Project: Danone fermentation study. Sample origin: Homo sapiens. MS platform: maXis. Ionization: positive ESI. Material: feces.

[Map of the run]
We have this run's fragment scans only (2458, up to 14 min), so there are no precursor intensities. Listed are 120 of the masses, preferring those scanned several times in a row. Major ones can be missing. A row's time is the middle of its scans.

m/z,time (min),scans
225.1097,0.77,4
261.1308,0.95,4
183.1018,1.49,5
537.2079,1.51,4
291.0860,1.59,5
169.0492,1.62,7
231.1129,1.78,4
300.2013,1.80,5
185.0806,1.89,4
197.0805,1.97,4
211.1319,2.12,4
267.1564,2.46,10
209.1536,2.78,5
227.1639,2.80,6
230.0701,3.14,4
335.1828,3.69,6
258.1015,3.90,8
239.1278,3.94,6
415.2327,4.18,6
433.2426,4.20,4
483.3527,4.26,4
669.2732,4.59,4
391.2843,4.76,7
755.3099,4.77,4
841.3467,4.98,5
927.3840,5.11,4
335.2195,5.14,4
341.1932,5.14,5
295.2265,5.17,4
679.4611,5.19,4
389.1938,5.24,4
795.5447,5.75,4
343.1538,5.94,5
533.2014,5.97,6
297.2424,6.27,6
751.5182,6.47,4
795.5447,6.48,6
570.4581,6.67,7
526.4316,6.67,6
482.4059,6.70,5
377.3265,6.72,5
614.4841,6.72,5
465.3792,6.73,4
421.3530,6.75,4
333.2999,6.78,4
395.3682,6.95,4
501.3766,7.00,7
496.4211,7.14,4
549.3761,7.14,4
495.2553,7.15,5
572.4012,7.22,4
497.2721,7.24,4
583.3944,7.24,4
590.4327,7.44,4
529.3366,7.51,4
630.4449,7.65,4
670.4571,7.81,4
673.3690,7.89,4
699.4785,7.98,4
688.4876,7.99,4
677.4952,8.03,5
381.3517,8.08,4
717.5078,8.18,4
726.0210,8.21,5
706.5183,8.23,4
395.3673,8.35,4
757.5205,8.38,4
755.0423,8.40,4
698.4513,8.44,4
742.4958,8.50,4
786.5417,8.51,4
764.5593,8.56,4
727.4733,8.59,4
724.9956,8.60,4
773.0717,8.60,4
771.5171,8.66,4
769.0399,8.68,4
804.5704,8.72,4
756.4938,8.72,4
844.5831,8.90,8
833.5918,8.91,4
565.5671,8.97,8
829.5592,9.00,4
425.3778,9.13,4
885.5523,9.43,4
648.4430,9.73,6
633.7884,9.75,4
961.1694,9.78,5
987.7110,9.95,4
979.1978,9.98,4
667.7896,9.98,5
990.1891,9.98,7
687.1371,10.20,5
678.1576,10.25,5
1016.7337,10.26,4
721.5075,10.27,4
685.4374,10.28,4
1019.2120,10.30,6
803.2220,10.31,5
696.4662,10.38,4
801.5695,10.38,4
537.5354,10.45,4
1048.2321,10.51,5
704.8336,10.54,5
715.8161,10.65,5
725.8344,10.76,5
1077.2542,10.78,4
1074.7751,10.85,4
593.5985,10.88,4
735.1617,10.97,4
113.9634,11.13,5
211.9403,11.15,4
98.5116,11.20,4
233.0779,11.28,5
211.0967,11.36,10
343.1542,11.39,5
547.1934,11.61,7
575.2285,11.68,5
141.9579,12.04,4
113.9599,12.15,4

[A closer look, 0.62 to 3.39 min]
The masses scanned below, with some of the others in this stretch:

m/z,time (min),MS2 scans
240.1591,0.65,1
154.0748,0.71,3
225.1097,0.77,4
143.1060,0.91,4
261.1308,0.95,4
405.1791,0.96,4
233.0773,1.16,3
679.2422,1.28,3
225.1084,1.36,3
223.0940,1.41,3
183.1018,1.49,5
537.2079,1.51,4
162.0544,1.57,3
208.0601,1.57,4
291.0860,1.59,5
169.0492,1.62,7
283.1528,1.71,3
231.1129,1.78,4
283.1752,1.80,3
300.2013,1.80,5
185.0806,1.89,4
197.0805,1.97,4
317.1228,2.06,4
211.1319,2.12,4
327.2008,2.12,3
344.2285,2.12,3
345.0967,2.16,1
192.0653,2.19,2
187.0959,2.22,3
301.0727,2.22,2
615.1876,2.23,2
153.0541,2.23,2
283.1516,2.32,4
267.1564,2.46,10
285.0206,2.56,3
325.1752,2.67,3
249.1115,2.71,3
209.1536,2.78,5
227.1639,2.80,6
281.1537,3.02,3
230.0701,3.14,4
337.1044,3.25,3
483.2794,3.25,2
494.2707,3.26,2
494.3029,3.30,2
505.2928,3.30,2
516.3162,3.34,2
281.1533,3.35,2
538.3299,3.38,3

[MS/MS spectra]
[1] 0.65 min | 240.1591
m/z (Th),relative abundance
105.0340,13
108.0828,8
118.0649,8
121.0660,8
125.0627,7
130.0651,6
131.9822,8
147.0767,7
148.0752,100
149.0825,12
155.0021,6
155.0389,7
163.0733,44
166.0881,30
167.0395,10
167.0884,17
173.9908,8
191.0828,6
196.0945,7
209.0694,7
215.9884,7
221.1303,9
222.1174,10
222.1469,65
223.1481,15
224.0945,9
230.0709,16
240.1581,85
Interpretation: Composition C13H22NO3+; not identified further.

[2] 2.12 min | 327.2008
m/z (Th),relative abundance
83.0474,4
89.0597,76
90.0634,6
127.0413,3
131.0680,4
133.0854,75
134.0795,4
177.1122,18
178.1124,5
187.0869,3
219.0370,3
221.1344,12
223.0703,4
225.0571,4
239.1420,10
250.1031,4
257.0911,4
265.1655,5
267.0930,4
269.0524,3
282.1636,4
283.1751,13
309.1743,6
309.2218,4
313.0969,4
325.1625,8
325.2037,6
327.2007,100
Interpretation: [M+H]+ of C14H30O8; best candidate, uncertain: heptaethylene glycol, OCCOCCOCCOCCOCCOCCOCCO. This scan alone may not settle the call.
Fragment ions: 89.0597 C4H9O2+ | 133.0854 C6H13O3+ | 177.1122 C8H17O4+ | 265.1655 C12H25O6+ (loss of C2H6O2) | 283.1751 C12H27O7+ (loss of C2H4O) | 327.2007 C14H31O8+ precursor
Structure candidates for C14H30O8 [M+H]+, most likely first: heptaethylene glycol, OCCOCCOCCOCCOCCOCCOCCO, p=0.54 | something else, p=0.46

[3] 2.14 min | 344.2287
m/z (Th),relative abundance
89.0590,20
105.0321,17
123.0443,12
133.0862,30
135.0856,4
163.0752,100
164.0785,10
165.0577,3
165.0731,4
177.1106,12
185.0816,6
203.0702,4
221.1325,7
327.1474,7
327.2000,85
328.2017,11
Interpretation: Appears at about the same time as scan 2, and the two masses fit one molecule, C14H30O8, as [M+H]+ there and [M+NH4]+ here. [M+NH4]+ of C14H30O8, probably heptaethylene glycol, OCCOCCOCCOCCOCCOCCOCCO. Class: Organooxygen compounds.
Fragment ions: 89.0590 C4H9O2+ (piece *CCOCCO) | 123.0443 C7H7O2+ | 133.0862 C6H13O3+ (piece *CCOCCOCCO) | 163.0752 C10H11O2+ | 185.0816 C9H13O4+ | 327.2000 C14H31O8+ (loss of NH3)
Structure candidates for C14H30O8 [M+NH4]+, most likely first: heptaethylene glycol, OCCOCCOCCOCCOCCOCCOCCO, p=0.90 | something else, p=0.10

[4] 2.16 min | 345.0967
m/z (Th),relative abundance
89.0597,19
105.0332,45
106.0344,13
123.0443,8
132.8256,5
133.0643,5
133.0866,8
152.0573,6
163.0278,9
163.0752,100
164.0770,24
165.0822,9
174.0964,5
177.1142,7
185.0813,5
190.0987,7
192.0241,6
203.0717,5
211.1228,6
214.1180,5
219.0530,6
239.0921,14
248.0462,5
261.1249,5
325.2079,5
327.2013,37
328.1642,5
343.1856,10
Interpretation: Tentative composition C18H17O7+.
Fragment ions: 89.0597 C4H9O2+ | 105.0332 C7H5O+ | 123.0443 C7H7O2+ | 133.0643 C9H9O+ | 163.0752 C10H11O2+

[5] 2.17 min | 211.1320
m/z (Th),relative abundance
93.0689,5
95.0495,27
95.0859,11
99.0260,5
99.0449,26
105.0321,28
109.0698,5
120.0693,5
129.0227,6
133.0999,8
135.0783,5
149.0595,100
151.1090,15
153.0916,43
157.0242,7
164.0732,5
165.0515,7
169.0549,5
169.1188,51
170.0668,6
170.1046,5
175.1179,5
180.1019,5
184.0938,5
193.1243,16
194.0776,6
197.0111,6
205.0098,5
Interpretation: Ion C12H19O3+, likely [M+H]+ of C12H18O3; structure open. This scan alone may not settle the call.
Fragment ions: 93.0689 C7H9+ | 95.0495 C6H7O+ | 95.0859 C7H11+ | 99.0449 C5H7O2+ | 149.0595 C9H9O2+ | 153.0916 C9H13O2+ (loss of C3H6O)

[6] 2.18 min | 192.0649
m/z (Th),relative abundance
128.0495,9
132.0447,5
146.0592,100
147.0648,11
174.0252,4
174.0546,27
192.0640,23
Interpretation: [M+H]+ of C10H9NO3, probably (2-oxo-2,3-dihydro-1H-indol-3-yl)acetic acid, O=C(O)CC1C(O)=Nc2ccccc21. Class: Indoles and derivatives.
Fragment ions: 128.0495 C9H6N+ (loss of CH2O2 + H2O) | 132.0447 C8H6NO+ (piece *C1C(O)=Nc2ccccc21) | 146.0592 C9H8NO+ (loss of CH2O2) | 174.0546 C10H8NO2+ (loss of H2O) | 192.0640 C10H10NO3+ precursor
Structure candidates for C10H9NO3 [M+H]+, most likely first: (2-oxo-2,3-dihydro-1H-indol-3-yl)acetic acid, O=C(O)CC1C(O)=Nc2ccccc21, p=0.78 | 4-hydroxy-1,2-dihydroquinoline-2-carboxylic acid, O=C(O)C1C=C(O)c2ccccc2N1, p=0.03 | something else, p=0.19

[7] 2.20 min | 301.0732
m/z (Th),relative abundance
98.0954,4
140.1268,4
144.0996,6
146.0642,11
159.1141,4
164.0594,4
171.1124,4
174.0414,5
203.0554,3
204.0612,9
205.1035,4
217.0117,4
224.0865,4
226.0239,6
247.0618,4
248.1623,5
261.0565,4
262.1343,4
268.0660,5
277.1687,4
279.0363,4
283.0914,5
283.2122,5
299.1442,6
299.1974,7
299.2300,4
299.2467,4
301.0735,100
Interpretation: Tentative composition C16H14ClN2O2+. This scan alone may not settle the call.

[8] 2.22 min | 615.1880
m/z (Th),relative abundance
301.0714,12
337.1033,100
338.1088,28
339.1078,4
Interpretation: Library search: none. Candidate ion formulas, none certain: C22H35N2O18+, score 0.11.

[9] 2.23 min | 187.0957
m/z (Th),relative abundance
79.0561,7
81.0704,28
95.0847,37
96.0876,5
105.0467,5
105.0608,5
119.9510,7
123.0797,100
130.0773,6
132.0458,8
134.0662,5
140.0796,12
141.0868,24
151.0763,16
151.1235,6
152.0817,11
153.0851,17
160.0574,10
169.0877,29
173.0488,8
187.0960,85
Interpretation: Ion C9H15O4+, likely [M+H]+ of C9H14O4; structure open. This scan alone may not settle the call.
Fragment ions: 81.0704 C6H9+ | 95.0847 C7H11+ (loss of C2H4O4) | 123.0797 C8H11O+ (loss of CH2O2 + H2O) | 187.0960 C9H15O4+ precursor

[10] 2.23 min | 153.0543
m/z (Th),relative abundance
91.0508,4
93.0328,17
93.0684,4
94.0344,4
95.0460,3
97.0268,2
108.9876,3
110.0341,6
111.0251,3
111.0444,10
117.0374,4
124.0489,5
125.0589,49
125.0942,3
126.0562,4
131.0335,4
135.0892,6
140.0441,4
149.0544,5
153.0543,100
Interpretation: Ion C8H9O3+, likely [M+H]+ of C8H8O3; structure open. This scan alone may not settle the call.
Fragment ions: 93.0328 C6H5O+ (loss of C2H4O2) | 111.0444 C6H7O2+ (loss of C2H2O) | 125.0589 C7H9O2+ (loss of CO) | 153.0543 C8H9O3+ precursor
Structure candidates for C8H8O3 [M+H]+, most likely first: Vanillin, COc1cc(C=O)ccc1O, p=0.24 | 3-Methylsalicylic acid, Cc1cccc(C(=O)O)c1O, p=0.05 | something else, p=0.71

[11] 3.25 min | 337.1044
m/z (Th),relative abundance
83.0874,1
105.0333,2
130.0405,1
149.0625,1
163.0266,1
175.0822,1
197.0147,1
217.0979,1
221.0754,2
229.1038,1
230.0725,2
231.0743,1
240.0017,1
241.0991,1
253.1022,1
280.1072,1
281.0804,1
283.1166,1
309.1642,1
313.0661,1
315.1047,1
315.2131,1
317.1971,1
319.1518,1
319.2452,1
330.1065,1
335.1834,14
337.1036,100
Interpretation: Tentative composition C18H18NaO5+.

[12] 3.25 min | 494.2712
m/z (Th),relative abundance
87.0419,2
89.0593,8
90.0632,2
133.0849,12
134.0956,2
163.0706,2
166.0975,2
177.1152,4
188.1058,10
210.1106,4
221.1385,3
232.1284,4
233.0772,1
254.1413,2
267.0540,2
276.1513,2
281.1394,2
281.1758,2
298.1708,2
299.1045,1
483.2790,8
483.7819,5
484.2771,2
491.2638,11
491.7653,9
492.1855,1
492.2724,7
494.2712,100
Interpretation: Tentative composition C24H41NNaO8+. Another ion of the same compound would help confirm this.

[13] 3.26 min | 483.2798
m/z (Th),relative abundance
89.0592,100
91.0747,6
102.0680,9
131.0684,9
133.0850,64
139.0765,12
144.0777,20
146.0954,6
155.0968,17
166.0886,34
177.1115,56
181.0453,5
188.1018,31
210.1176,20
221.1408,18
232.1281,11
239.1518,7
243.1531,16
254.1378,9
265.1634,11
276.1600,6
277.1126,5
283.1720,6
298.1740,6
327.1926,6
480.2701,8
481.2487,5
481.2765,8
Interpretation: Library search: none. No formula scored well. Fragments with one fitting formula: 146.0954 C10H12N+, 91.0747 C4H11O2+, 89.0592 C4H9O2+. Possible markers: 89.0592 (polyethylene glycol unit).

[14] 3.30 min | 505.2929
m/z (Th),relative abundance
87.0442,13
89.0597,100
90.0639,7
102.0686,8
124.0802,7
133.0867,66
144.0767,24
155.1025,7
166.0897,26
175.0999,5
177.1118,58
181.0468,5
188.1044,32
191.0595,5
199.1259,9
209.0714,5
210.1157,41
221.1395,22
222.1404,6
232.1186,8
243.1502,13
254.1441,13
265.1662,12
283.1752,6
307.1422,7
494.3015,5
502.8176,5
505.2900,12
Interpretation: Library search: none. No formula scored well. Fragments with one fitting formula: 133.0867 C6H13O3+, 89.0597 C4H9O2+, 87.0442 C4H7O2+. Possible markers: 133.0867 (polyethylene glycol unit), 89.0597 (polyethylene glycol unit).

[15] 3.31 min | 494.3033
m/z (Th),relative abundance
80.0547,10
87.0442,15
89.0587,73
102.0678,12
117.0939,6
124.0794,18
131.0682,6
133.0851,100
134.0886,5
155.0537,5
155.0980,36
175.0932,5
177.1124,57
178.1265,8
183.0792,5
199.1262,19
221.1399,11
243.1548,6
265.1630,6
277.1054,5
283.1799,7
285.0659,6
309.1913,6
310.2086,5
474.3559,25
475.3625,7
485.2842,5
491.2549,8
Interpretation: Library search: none. No formula scored well. Fragments with one fitting formula: 89.0587 C4H9O2+, 87.0442 C4H7O2+. Possible markers: 89.0587 (polyethylene glycol unit).

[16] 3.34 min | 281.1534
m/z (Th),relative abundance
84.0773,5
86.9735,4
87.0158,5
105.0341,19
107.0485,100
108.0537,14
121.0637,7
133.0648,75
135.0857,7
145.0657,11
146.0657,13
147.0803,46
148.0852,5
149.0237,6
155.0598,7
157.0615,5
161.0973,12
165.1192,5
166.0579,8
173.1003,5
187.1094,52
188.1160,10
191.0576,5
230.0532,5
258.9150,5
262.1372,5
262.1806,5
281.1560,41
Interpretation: Composition C19H21O2+; not identified further. This scan alone may not settle the call.
Fragment ions: 105.0341 C7H5O+ | 107.0485 C7H7O+ | 121.0637 C8H9O+ | 133.0648 C9H9O+ | 147.0803 C10H11O+ | 281.1560 C19H21O2+ precursor

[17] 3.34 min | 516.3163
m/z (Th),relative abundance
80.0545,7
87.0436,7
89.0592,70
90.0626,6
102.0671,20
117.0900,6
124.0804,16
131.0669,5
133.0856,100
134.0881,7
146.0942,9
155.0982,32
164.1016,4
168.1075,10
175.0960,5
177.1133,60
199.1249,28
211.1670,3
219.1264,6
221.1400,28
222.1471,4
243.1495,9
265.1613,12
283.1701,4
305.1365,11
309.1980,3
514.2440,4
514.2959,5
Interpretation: Tentative composition C26H46NO9+. This scan alone may not settle the call.
Fragment ions: 87.0436 C4H7O2+ | 89.0592 C4H9O2+ | 117.0900 C6H13O2+ | 133.0856 C6H13O3+ | 175.0960 C8H15O4+ | 221.1400 C13H19NO2+•

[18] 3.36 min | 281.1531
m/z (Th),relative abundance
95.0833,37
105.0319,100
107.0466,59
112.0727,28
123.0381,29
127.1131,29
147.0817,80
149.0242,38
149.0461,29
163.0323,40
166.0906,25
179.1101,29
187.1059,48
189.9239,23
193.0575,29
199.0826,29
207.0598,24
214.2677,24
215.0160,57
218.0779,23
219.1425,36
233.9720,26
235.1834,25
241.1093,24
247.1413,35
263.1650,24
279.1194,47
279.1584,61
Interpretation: Composition C19H21O2+; not identified further. This scan alone may not settle the call. Much of the strong signal is not assigned to this ion.

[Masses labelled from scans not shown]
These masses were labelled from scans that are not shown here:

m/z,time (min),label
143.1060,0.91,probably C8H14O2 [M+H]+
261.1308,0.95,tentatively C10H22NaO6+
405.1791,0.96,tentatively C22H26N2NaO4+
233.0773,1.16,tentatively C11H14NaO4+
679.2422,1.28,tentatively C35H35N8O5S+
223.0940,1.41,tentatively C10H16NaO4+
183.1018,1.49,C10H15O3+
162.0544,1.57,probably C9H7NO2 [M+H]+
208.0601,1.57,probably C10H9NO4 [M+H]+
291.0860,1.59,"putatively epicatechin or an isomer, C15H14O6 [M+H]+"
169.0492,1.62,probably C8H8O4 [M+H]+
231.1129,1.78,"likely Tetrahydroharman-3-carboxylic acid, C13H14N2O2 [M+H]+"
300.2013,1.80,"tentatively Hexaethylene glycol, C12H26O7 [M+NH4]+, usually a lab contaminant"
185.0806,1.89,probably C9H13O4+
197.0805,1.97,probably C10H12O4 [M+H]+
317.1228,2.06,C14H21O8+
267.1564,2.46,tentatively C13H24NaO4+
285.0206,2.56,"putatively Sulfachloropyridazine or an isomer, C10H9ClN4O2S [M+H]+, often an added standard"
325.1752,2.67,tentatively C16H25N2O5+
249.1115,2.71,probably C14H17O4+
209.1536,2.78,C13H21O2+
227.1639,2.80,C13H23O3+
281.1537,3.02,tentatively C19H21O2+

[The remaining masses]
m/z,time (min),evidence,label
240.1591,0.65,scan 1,probably C13H22NO3+
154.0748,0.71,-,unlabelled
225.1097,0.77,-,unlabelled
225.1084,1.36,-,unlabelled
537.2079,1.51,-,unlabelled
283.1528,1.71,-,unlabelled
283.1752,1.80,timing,"probably [M+H]+ of the molecule that gives 300.2013 (tentatively Hexaethylene glycol), usually a lab contaminant"
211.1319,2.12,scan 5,probably C12H18O3 [M+H]+
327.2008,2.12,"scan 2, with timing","probably [M+H]+ of the molecule that gives 344.2285 (likely heptaethylene glycol), usually a lab contaminant"
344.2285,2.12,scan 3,"likely heptaethylene glycol, C14H30O8 [M+NH4]+, usually a lab contaminant"
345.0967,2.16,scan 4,tentatively C18H17O7+
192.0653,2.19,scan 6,"likely (2-oxo-2,3-dihydro-1H-indol-3-yl)acetic acid, C10H9NO3 [M+H]+"
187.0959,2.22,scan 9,probably C9H14O4 [M+H]+
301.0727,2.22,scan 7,tentatively C16H14ClN2O2+
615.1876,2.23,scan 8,unlabelled
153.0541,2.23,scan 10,probably C8H8O3 [M+H]+
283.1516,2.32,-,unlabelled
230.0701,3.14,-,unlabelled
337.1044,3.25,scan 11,tentatively C18H18NaO5+
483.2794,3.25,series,"probably an ethoxylated polymer, one of a series with steps of C2H4O"
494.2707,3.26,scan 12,"tentatively C24H41NNaO8+, in a PEG-type series, so probably a contaminant"
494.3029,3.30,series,"probably an ethoxylated polymer, one of a series with steps of C2H4O"
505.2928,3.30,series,"probably an ethoxylated polymer, one of a series with steps of C2H4O"
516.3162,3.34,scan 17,"tentatively C26H46NO9+, in a PEG-type series, so probably a contaminant"
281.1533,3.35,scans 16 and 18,probably C19H21O2+
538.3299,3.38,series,"probably an ethoxylated polymer, one of a series with steps of C2H4O"

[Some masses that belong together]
- At 1.80 min, 2 masses probably come from one molecule, tentatively Hexaethylene glycol (C12H26O7), usually a lab contaminant: 300.2013 [M+NH4]+ and 283.1752 [M+H]+.
- At 2.12 min, 2 masses probably come from one molecule, likely heptaethylene glycol (C14H30O8), usually a lab contaminant: 344.2285 [M+NH4]+ and 327.2008 [M+H]+.